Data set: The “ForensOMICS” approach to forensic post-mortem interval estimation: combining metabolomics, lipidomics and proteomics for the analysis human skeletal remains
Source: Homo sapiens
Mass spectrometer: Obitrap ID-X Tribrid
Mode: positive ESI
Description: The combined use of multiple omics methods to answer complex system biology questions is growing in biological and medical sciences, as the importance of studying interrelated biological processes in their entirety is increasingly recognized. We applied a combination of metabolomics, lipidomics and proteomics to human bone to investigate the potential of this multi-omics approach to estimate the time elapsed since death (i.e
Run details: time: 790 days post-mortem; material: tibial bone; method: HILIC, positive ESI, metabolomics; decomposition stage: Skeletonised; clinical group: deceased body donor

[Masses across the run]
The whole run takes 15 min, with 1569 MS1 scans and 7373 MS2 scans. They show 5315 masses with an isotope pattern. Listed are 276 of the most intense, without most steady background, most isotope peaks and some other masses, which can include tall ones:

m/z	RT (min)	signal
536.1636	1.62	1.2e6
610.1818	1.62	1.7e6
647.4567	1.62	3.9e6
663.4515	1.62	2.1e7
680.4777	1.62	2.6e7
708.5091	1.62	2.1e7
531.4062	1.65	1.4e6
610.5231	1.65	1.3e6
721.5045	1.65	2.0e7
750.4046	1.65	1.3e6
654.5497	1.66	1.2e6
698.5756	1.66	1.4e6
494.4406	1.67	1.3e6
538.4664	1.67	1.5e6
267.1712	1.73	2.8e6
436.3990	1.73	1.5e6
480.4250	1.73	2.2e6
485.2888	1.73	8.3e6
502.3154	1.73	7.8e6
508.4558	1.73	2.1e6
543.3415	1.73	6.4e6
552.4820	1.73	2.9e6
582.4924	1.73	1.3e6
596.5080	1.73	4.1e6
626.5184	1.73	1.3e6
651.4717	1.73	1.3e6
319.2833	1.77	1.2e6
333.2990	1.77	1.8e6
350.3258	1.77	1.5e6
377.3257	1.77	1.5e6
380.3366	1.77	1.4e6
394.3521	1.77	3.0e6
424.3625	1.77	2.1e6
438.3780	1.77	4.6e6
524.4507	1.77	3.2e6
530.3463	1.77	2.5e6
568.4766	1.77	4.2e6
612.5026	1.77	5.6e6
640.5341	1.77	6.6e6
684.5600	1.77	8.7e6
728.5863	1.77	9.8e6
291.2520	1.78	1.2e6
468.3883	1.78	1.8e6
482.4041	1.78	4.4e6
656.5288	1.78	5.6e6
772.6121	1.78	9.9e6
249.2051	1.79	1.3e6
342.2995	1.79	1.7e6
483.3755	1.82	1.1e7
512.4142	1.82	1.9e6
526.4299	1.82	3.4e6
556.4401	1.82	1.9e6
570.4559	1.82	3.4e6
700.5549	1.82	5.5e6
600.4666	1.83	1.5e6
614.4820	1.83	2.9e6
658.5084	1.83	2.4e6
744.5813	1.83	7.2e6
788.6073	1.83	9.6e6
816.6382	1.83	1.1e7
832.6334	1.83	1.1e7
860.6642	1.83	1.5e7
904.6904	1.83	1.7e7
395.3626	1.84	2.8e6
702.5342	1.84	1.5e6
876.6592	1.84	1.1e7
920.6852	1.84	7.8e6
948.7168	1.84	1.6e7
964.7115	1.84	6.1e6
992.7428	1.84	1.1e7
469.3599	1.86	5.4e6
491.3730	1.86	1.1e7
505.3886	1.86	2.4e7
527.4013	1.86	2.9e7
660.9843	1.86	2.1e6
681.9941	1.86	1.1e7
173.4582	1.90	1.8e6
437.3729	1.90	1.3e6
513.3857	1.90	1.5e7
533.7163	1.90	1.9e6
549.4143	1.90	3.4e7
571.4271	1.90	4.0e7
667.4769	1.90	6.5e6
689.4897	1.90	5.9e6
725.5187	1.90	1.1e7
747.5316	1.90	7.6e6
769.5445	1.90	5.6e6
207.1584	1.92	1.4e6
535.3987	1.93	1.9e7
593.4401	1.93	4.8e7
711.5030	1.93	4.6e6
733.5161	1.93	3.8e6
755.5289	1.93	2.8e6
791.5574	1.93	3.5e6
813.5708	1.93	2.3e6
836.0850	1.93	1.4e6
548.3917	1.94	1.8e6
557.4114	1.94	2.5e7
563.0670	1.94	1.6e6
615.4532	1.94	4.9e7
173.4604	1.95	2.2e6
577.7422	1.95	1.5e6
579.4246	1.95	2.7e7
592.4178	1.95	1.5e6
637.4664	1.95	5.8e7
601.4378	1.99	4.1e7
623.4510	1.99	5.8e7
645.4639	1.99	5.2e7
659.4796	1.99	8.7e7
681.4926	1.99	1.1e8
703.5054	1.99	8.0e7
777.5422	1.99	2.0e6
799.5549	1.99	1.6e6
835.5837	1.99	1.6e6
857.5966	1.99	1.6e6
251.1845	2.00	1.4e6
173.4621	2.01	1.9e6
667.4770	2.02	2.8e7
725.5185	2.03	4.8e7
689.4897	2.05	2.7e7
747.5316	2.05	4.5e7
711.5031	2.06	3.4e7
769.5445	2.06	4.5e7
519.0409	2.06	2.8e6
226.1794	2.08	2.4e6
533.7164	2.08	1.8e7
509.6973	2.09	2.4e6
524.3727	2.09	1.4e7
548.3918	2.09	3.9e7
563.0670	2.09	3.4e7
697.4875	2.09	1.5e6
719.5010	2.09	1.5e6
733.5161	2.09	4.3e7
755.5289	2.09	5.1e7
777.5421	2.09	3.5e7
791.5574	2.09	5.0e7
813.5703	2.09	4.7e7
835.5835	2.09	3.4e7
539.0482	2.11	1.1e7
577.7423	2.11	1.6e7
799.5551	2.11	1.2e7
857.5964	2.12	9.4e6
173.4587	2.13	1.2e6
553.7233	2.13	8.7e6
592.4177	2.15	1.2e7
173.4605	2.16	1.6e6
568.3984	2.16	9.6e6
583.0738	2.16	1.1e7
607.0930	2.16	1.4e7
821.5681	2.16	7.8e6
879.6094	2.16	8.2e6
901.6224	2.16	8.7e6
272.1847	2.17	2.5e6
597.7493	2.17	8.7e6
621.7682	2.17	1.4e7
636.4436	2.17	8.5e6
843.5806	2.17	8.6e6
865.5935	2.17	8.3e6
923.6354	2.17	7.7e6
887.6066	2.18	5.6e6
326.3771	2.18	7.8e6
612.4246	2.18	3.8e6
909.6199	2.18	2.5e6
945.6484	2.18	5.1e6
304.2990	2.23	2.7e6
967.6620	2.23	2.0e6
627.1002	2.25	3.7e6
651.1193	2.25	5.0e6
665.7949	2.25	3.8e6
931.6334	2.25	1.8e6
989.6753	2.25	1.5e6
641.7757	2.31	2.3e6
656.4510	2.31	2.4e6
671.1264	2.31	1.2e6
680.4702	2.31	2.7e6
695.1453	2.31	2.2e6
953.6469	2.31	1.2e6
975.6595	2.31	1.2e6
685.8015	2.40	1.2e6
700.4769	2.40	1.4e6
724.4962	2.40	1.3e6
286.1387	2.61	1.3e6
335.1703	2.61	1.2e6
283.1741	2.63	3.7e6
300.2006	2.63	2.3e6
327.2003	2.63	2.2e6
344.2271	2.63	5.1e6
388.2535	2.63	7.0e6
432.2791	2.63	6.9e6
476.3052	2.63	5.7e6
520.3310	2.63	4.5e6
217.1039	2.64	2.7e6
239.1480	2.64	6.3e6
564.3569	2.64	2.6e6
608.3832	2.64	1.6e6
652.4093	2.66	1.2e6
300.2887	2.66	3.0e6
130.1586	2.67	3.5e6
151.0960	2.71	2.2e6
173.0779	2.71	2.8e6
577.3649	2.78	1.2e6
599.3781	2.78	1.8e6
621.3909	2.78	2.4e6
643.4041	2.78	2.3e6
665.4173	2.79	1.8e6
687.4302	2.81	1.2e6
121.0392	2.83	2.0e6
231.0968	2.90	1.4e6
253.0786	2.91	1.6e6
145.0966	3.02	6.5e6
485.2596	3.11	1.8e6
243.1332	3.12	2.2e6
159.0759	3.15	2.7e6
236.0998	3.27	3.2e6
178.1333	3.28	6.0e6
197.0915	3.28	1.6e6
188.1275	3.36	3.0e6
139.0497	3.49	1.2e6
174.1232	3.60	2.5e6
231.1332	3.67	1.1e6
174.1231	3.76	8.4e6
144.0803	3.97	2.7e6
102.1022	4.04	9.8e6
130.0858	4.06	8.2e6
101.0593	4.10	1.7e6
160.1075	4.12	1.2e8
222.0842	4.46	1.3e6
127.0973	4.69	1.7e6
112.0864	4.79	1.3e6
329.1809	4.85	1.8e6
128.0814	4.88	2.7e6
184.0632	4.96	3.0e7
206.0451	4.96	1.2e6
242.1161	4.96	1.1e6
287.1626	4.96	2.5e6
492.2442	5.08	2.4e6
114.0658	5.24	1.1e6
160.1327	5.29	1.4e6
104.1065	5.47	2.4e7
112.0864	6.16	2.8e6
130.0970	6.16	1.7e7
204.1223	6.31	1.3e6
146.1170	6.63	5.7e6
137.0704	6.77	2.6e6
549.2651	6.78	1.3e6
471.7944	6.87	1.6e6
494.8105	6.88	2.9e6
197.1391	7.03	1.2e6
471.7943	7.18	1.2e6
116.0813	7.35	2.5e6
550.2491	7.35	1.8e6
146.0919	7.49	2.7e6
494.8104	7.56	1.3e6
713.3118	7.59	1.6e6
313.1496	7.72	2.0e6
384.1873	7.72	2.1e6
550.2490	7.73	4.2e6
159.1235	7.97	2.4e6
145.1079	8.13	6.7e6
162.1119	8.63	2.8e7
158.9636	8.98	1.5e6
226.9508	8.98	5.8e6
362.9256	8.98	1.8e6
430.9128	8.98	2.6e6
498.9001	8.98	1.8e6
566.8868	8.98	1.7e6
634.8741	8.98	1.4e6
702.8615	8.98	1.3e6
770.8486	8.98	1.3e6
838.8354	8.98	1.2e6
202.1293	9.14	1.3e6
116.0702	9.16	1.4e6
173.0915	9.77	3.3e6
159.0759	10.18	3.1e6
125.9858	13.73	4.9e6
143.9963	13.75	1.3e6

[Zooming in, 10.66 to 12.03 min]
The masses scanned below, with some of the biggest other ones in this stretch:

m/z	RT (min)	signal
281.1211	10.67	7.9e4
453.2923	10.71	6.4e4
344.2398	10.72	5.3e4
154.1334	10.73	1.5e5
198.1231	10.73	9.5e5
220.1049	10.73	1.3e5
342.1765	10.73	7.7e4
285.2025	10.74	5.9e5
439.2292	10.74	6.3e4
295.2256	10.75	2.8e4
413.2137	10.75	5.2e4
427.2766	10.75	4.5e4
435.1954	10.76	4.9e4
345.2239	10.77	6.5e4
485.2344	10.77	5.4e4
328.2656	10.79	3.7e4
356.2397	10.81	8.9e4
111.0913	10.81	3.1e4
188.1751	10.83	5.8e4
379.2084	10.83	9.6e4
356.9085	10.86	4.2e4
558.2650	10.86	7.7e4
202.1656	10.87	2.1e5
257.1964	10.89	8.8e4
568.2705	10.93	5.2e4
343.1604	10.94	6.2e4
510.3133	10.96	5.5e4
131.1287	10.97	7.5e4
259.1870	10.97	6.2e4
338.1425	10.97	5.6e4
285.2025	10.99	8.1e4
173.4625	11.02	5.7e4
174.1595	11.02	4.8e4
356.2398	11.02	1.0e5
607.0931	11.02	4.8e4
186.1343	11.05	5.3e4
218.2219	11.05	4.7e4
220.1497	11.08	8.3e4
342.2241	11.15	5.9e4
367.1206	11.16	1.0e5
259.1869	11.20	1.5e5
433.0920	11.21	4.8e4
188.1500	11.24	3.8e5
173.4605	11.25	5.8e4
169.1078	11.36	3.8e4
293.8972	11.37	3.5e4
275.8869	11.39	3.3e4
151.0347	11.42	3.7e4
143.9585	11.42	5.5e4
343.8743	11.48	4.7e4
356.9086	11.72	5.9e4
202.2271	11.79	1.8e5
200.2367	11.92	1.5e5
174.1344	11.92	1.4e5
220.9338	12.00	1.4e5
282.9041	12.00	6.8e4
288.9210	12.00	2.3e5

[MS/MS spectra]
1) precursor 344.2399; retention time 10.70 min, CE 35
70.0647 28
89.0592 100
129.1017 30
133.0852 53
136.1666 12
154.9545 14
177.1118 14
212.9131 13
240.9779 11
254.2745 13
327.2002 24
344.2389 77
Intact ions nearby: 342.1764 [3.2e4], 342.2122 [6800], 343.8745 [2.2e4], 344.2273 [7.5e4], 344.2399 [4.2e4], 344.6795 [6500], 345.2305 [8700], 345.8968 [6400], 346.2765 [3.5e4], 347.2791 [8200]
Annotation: Unknown. The spectrum may be mixed.

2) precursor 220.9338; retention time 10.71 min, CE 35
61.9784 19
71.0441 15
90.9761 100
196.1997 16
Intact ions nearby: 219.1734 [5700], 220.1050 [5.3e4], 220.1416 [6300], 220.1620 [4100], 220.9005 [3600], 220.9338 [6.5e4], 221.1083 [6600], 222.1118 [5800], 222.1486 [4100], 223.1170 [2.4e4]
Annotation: Reads as inorganic or metal-containing ion.

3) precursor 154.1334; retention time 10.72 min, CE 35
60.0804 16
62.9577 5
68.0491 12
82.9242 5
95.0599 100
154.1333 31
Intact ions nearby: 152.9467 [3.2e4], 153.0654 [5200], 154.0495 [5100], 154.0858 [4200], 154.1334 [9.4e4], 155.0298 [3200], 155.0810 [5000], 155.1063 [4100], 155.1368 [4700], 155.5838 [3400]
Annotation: Composition C8H16N3+; not identified further. Possibly formed in the source.
Fragment ions:
  154.1333: C8H16N3+ precursor
  95.0599: C5H7N2+ (loss of C3H9N)
  68.0491: C4H6N+ (loss of C4H10N2)
  60.0804: C3H10N+ (loss of C5H6N2)

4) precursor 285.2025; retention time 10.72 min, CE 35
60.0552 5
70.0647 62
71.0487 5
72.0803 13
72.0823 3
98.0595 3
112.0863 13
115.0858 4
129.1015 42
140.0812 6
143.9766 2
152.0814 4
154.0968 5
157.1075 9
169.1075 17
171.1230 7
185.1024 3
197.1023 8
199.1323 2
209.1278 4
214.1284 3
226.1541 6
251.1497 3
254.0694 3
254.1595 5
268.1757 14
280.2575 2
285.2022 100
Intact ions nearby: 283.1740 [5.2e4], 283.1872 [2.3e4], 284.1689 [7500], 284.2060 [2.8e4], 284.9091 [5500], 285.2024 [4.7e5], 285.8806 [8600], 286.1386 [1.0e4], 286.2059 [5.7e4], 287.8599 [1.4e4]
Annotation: Likely formula C12H24N6O2 ([M+H]+, ion C12H25N6O2+). Likely class: Carboxylic acids and derivatives.
Fragment ions:
  285.2022: C12H25N6O2+ precursor
  268.1757: C12H22N5O2+ (loss of NH3)
  254.1595: C11H20N5O2+ (loss of CH5N)
  226.1541: C11H20N3O2+ (loss of CH5N3)
  214.1284: C8H16N5O2+ (loss of C4H9N)
  197.1023: C8H13N4O2+ (loss of C4H12N2)
  185.1024: C7H13N4O2+
  171.1230: C7H15N4O+
  169.1075: C7H13N4O+
  157.1075: C6H13N4O+
  154.0968: C7H12N3O+
  152.0814: C7H10N3O+
  140.0812: C6H10N3O+
  129.1015: C6H13N2O+
  115.0858: C5H11N2O+
  112.0863: C5H10N3+
  98.0595: C5H8NO+
  72.0803: C4H10N+
  71.0487: C4H7O+
  70.0647: C4H8N+
Candidates for C12H24N6O2 [M+H]+, with the chance of each:
  22% NC(N)=NCCCC(N)C(=O)NCC(=O)N1CCCC1 (in silico)
  78% other

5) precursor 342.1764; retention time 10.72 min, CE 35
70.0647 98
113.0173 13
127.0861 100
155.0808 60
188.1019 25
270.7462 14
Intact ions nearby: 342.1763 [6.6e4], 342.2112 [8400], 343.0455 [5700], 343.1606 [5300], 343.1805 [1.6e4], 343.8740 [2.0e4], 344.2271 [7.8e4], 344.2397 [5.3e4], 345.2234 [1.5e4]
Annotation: Unknown.

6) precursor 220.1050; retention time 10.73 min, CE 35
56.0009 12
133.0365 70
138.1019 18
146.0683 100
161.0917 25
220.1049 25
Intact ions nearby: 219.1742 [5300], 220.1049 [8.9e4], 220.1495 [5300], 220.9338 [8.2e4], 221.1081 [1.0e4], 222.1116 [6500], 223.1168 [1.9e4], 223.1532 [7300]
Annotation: Tentatively Hercynine, C[N+](C)(C)C(Cc1cnc[nH]1)C(=O)[O-] (C9H15N3O2, [M+Na]+).
Fragment ions:
  220.1049: C9H15N3NaO2+ precursor
  146.0683: C6H9N3Na+ (loss of C3H6O2)
  138.1019: C7H12N3+ (loss of C2H3NaO2)
  133.0365: C5H6N2NaO+ (loss of C4H9NO)
Candidates for C9H15N3O2 [M+Na]+, with the chance of each:
  57% Hercynine, C[N+](C)(C)C(Cc1cnc[nH]1)C(=O)[O-]
  43% other

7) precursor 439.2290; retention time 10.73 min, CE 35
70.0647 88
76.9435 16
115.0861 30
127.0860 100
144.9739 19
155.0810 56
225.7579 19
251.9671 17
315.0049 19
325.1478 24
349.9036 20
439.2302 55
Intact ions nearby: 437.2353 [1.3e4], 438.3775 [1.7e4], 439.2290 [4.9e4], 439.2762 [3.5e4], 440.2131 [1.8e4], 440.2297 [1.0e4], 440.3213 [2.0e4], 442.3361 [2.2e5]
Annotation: Ion formula probably C19H31N6O6+. Another ion of the same compound would help confirm this.
Fragment ions:
  439.2302: C19H31N6O6+ precursor
  155.0810: C7H11N2O2+
  127.0860: C6H11N2O+
  115.0861: C5H11N2O+
  70.0647: C4H8N+

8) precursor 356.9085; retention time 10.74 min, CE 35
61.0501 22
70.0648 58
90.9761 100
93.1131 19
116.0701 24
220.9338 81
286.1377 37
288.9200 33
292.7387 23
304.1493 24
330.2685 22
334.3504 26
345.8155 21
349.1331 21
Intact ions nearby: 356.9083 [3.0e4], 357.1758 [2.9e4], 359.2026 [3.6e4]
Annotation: Unassigned.

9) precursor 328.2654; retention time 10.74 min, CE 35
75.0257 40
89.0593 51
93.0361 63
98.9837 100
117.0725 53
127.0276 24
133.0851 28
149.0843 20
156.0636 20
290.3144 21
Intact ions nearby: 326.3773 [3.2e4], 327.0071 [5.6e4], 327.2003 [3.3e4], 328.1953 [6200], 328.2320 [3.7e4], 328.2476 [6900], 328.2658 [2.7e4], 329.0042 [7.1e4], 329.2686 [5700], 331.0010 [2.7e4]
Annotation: Unknown. The spectrum may be mixed.

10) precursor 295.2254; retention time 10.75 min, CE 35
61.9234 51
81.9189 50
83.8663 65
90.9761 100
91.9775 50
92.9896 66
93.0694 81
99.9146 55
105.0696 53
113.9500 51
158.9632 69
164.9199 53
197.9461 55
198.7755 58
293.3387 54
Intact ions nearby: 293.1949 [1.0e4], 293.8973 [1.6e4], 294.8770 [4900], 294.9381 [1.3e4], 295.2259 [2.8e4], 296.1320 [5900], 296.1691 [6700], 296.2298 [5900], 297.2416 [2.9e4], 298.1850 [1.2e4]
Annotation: Ion formula probably C18H31O3+. This scan alone may not settle the call. Much of the strong signal is not assigned to this ion.

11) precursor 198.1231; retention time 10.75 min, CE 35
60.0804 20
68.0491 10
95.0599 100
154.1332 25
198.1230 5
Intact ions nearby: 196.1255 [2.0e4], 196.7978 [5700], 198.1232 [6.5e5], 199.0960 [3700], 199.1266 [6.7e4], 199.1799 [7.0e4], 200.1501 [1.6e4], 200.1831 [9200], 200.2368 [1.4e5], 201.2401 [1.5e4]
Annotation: Appears at about the same time as scan 6, and the two masses fit one molecule, C9H15N3O2, as [M+Na]+ there and [M+H]+ here. Likely Hercynine, C[N+](C)(C)C(Cc1cnc[nH]1)C(=O)[O-] (C9H15N3O2, [M+H]+). Likely class: Carboxylic acids and derivatives.
Fragment ions:
  198.1230: C9H16N3O2+ precursor
  154.1332: C8H16N3+ (loss of CO2)
  95.0599: C5H7N2+
  68.0491: C4H6N+
  60.0804: C3H10N+ protonated trimethylamine
Candidates for C9H15N3O2 [M+H]+, with the chance of each:
  71% Hercynine, C[N+](C)(C)C(Cc1cnc[nH]1)C(=O)[O-]
  29% other

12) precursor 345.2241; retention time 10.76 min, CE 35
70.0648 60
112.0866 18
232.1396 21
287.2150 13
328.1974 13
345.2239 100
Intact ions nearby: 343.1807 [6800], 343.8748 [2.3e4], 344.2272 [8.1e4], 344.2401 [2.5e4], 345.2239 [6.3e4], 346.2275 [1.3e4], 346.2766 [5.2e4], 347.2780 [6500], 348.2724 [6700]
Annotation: Likely formula C14H28N6O4 ([M+H]+, ion C14H29N6O4+). This scan alone may not settle the call.
Fragment ions:
  345.2239: C14H29N6O4+ precursor
  232.1396: C8H18N5O3+
  112.0866: C5H10N3+
  70.0648: C4H8N+

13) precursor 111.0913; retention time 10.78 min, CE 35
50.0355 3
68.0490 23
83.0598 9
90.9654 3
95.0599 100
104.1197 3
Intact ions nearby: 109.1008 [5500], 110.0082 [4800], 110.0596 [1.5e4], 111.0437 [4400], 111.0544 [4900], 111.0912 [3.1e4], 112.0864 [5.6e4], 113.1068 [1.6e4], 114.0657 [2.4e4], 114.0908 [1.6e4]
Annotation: Composition C6H11N2+; not identified further.
Fragment ions:
  95.0599: C5H7N2+ (loss of CH4)
  83.0598: C4H7N2+ (loss of C2H4)
  68.0490: C4H6N+ (loss of C2H5N)

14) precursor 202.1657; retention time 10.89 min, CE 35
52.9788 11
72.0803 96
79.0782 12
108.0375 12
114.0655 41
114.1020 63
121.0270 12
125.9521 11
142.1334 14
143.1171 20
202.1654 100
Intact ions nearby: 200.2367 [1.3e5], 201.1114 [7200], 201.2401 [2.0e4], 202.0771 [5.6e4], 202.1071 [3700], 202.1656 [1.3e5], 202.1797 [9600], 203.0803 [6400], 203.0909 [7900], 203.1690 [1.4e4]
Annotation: Likely formula C8H19N5O ([M+H]+, ion C8H20N5O+).
Fragment ions:
  202.1654: C8H20N5O+ precursor
  143.1171: C7H15N2O+ (loss of CH5N3)
  142.1334: C7H16N3+ (loss of CH4N2O)
  114.1020: C5H12N3+ (loss of C3H8N2O)
  114.0655: C4H8N3O+ (loss of C4H12N2)
  72.0803: C4H10N+
Candidates for C8H19N5O [M+H]+, with the chance of each:
  6% N=C(N)NCCCCNC(=O)CCN (in silico)
  4% 2-amino-N-[4-(diaminomethylideneamino)butyl]propanamide, CC(N)C(=O)NCCCCN=C(N)N (in silico)
  4% CNCC(=O)NCCCCNC(=N)N (in silico)
  86% other

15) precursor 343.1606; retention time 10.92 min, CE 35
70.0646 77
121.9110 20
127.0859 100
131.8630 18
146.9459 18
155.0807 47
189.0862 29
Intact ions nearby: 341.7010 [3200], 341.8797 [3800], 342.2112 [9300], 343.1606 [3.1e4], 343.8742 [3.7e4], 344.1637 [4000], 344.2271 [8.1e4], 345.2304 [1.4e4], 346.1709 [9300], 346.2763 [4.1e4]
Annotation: Likely formula C14H22N4O6 ([M+H]+, ion C14H23N4O6+). Likely class: Carboxylic acids and derivatives.
Fragment ions:
  189.0862: C7H13N2O4+
  155.0807: C7H11N2O2+
  127.0859: C6H11N2O+
  70.0646: C4H8N+
Candidates for C14H22N4O6 [M+H]+, with the chance of each:
  20% NCC(=O)N1CCCC1C(=O)N1CC(O)CC1C(=O)NCC(=O)O (in silico)
  80% other

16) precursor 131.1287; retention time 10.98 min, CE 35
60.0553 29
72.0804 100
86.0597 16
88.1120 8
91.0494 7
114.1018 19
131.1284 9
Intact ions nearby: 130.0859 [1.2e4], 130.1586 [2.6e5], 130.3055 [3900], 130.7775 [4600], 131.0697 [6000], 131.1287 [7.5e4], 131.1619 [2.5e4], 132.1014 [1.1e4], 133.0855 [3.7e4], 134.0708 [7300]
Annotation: Best structure, with high confidence: Agmatine, N=C(N)NCCCCN (C5H14N4, [M+H]+).
Fragment ions:
  131.1284: C5H15N4+ precursor
  114.1018: C5H12N3+ (loss of NH3)
  72.0804: C4H10N+ from *CCCCN
Candidates for C5H14N4 [M+H]+, with the chance of each:
  93% Agmatine, N=C(N)NCCCCN
  7% other

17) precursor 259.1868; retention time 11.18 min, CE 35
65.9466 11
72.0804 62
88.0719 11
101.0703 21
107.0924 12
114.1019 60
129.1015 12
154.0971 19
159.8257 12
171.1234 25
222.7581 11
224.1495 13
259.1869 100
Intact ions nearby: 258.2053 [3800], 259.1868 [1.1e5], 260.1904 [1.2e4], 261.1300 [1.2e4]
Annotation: Likely formula C10H22N6O2 ([M+H]+, ion C10H23N6O2+). Likely class: Carboxylic acids and derivatives.
Fragment ions:
  259.1869: C10H23N6O2+ precursor
  224.1495: C10H18N5O+ (loss of H2O + NH3)
  171.1234: C7H15N4O+ (loss of C3H8N2O)
  154.0971: C7H12N3O+
  129.1015: C6H13N2O+
  114.1019: C5H12N3+
  101.0703: C4H9N2O+
  72.0804: C4H10N+
Candidates for C10H22N6O2 [M+H]+, with the chance of each:
  19% CC(N)C(=O)NCC(=O)NCCCCN=C(N)N (in silico)
  81% other

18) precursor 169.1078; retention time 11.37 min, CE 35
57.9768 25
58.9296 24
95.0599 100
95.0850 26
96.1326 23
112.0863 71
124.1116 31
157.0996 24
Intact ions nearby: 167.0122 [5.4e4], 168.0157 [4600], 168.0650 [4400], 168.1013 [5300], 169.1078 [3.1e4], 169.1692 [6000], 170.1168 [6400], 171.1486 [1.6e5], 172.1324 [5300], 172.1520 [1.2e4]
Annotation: Ion formula probably C7H13N4O+.
Fragment ions:
  112.0863: C5H10N3+ (loss of C2H3NO)
  95.0599: C5H7N2+ (loss of C2H6N2O)

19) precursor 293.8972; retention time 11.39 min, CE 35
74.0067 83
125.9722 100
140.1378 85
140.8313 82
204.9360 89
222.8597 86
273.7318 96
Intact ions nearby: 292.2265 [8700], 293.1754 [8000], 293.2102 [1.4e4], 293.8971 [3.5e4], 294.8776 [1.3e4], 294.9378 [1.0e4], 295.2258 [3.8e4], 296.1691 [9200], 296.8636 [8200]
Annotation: Reads as inorganic or metal-containing ion.

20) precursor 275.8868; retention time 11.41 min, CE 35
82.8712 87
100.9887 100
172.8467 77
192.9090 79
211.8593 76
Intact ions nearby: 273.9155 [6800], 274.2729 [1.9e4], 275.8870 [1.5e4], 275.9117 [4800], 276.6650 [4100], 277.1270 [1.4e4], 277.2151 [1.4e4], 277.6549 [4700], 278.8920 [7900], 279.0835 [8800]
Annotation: Reads as inorganic or metal-containing ion.

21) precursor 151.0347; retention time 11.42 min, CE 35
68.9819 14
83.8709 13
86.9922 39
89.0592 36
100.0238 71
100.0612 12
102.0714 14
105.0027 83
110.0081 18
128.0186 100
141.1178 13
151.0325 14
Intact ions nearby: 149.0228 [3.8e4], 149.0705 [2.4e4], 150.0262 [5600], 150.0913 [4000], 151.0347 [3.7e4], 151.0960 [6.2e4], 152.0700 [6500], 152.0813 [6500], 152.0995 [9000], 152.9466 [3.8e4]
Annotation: Reads as magnesium adduct ion (MgC5H7N2O2+). The spectrum may be mixed.

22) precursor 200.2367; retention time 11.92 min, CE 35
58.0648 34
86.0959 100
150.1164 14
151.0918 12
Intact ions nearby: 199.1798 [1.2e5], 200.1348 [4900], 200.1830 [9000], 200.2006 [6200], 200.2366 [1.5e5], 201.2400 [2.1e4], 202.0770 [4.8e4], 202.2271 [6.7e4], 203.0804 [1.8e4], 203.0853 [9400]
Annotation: Composition C13H30N+; not identified further.
Fragment ions:
  86.0959: C5H12N+
  58.0648: C3H8N+

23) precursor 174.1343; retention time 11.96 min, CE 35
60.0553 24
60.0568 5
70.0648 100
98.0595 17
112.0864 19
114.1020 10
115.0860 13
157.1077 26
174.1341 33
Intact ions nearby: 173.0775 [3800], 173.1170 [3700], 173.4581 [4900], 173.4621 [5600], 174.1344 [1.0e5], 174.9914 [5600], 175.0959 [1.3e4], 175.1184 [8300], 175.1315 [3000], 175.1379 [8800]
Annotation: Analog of Arginine (N=C(N)NCCCC(N)C(=O)O); mass difference -0.9840, +HN -O. 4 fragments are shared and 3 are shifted. That gives C6H15N5O ([M+H]+). Most simply O replaced by NH (such as acid to amide), position undetermined. Treat the relationship as a lead only.
Fragment ions:
  174.1341: C6H16N5O+ precursor
  157.1077: C6H13N4O+ (loss of NH3)
  115.0860: C5H11N2O+ (loss of CH5N3)
  114.1020: C5H12N3+ (loss of CH4N2O)
  112.0864: C5H10N3+ (loss of CH6N2O)
  70.0648: C4H8N+

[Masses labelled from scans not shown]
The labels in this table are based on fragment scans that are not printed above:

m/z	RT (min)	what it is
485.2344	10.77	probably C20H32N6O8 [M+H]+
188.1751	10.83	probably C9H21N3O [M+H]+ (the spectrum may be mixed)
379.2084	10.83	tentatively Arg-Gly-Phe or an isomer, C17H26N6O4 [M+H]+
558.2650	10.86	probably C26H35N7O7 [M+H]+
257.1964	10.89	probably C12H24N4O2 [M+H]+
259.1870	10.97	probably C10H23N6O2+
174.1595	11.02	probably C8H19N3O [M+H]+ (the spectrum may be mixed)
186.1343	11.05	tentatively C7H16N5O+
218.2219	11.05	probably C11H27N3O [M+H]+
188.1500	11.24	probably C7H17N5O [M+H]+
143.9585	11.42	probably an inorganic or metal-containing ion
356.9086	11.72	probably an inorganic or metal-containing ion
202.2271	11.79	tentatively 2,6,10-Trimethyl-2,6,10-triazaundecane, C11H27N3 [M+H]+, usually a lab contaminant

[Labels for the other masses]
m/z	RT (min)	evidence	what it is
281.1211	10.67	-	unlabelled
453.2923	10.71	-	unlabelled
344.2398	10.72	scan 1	unlabelled
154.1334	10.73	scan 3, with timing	C8H16N3+, probably an in-source fragment of the molecule that gives 198.1231 (likely Hercynine)
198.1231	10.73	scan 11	likely Hercynine, C9H15N3O2 [M+H]+
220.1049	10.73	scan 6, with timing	probably [M+Na]+ of the molecule that gives 198.1231 (likely Hercynine)
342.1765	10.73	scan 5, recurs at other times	unlabelled (perhaps background, or a peak's tail)
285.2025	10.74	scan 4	probably C12H24N6O2 [M+H]+
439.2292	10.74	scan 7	tentatively C19H31N6O6+
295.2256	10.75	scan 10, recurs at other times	tentatively C18H31O3+ (the spectrum may be mixed) (perhaps background, or a peak's tail)
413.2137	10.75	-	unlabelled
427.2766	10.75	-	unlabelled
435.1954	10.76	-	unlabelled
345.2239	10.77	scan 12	probably C14H28N6O4 [M+H]+
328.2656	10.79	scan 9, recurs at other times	unlabelled (perhaps background, or a peak's tail)
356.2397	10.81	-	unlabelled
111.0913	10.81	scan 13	C6H11N2+
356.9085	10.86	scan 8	unlabelled
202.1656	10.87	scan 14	probably C8H19N5O [M+H]+
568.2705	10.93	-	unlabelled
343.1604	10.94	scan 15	probably C14H22N4O6 [M+H]+
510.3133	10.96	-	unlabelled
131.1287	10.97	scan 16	Agmatine, C5H14N4 [M+H]+
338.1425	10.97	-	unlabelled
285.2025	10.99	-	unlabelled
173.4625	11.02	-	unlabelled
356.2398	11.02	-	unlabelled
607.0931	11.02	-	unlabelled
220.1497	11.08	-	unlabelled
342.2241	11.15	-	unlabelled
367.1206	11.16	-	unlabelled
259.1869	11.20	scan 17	probably C10H22N6O2 [M+H]+
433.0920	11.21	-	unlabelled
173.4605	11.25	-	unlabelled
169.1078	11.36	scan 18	tentatively C7H13N4O+
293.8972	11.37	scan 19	probably an inorganic or metal-containing ion
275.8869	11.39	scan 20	probably an inorganic or metal-containing ion
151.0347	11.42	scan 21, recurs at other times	probably a magnesium adduct ion (perhaps background, or a peak's tail)
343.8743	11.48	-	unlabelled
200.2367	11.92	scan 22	C13H30N+
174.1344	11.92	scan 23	probably C6H15N5O [M+H]+
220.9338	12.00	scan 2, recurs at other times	probably an inorganic or metal-containing ion (perhaps background, or a peak's tail)
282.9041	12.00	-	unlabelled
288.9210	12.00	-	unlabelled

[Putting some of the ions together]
- At 10.73 min, 3 masses probably come from one molecule, likely Hercynine (C9H15N3O2): 198.1231 [M+H]+, 220.1049 [M+Na]+ and 154.1334 fragment.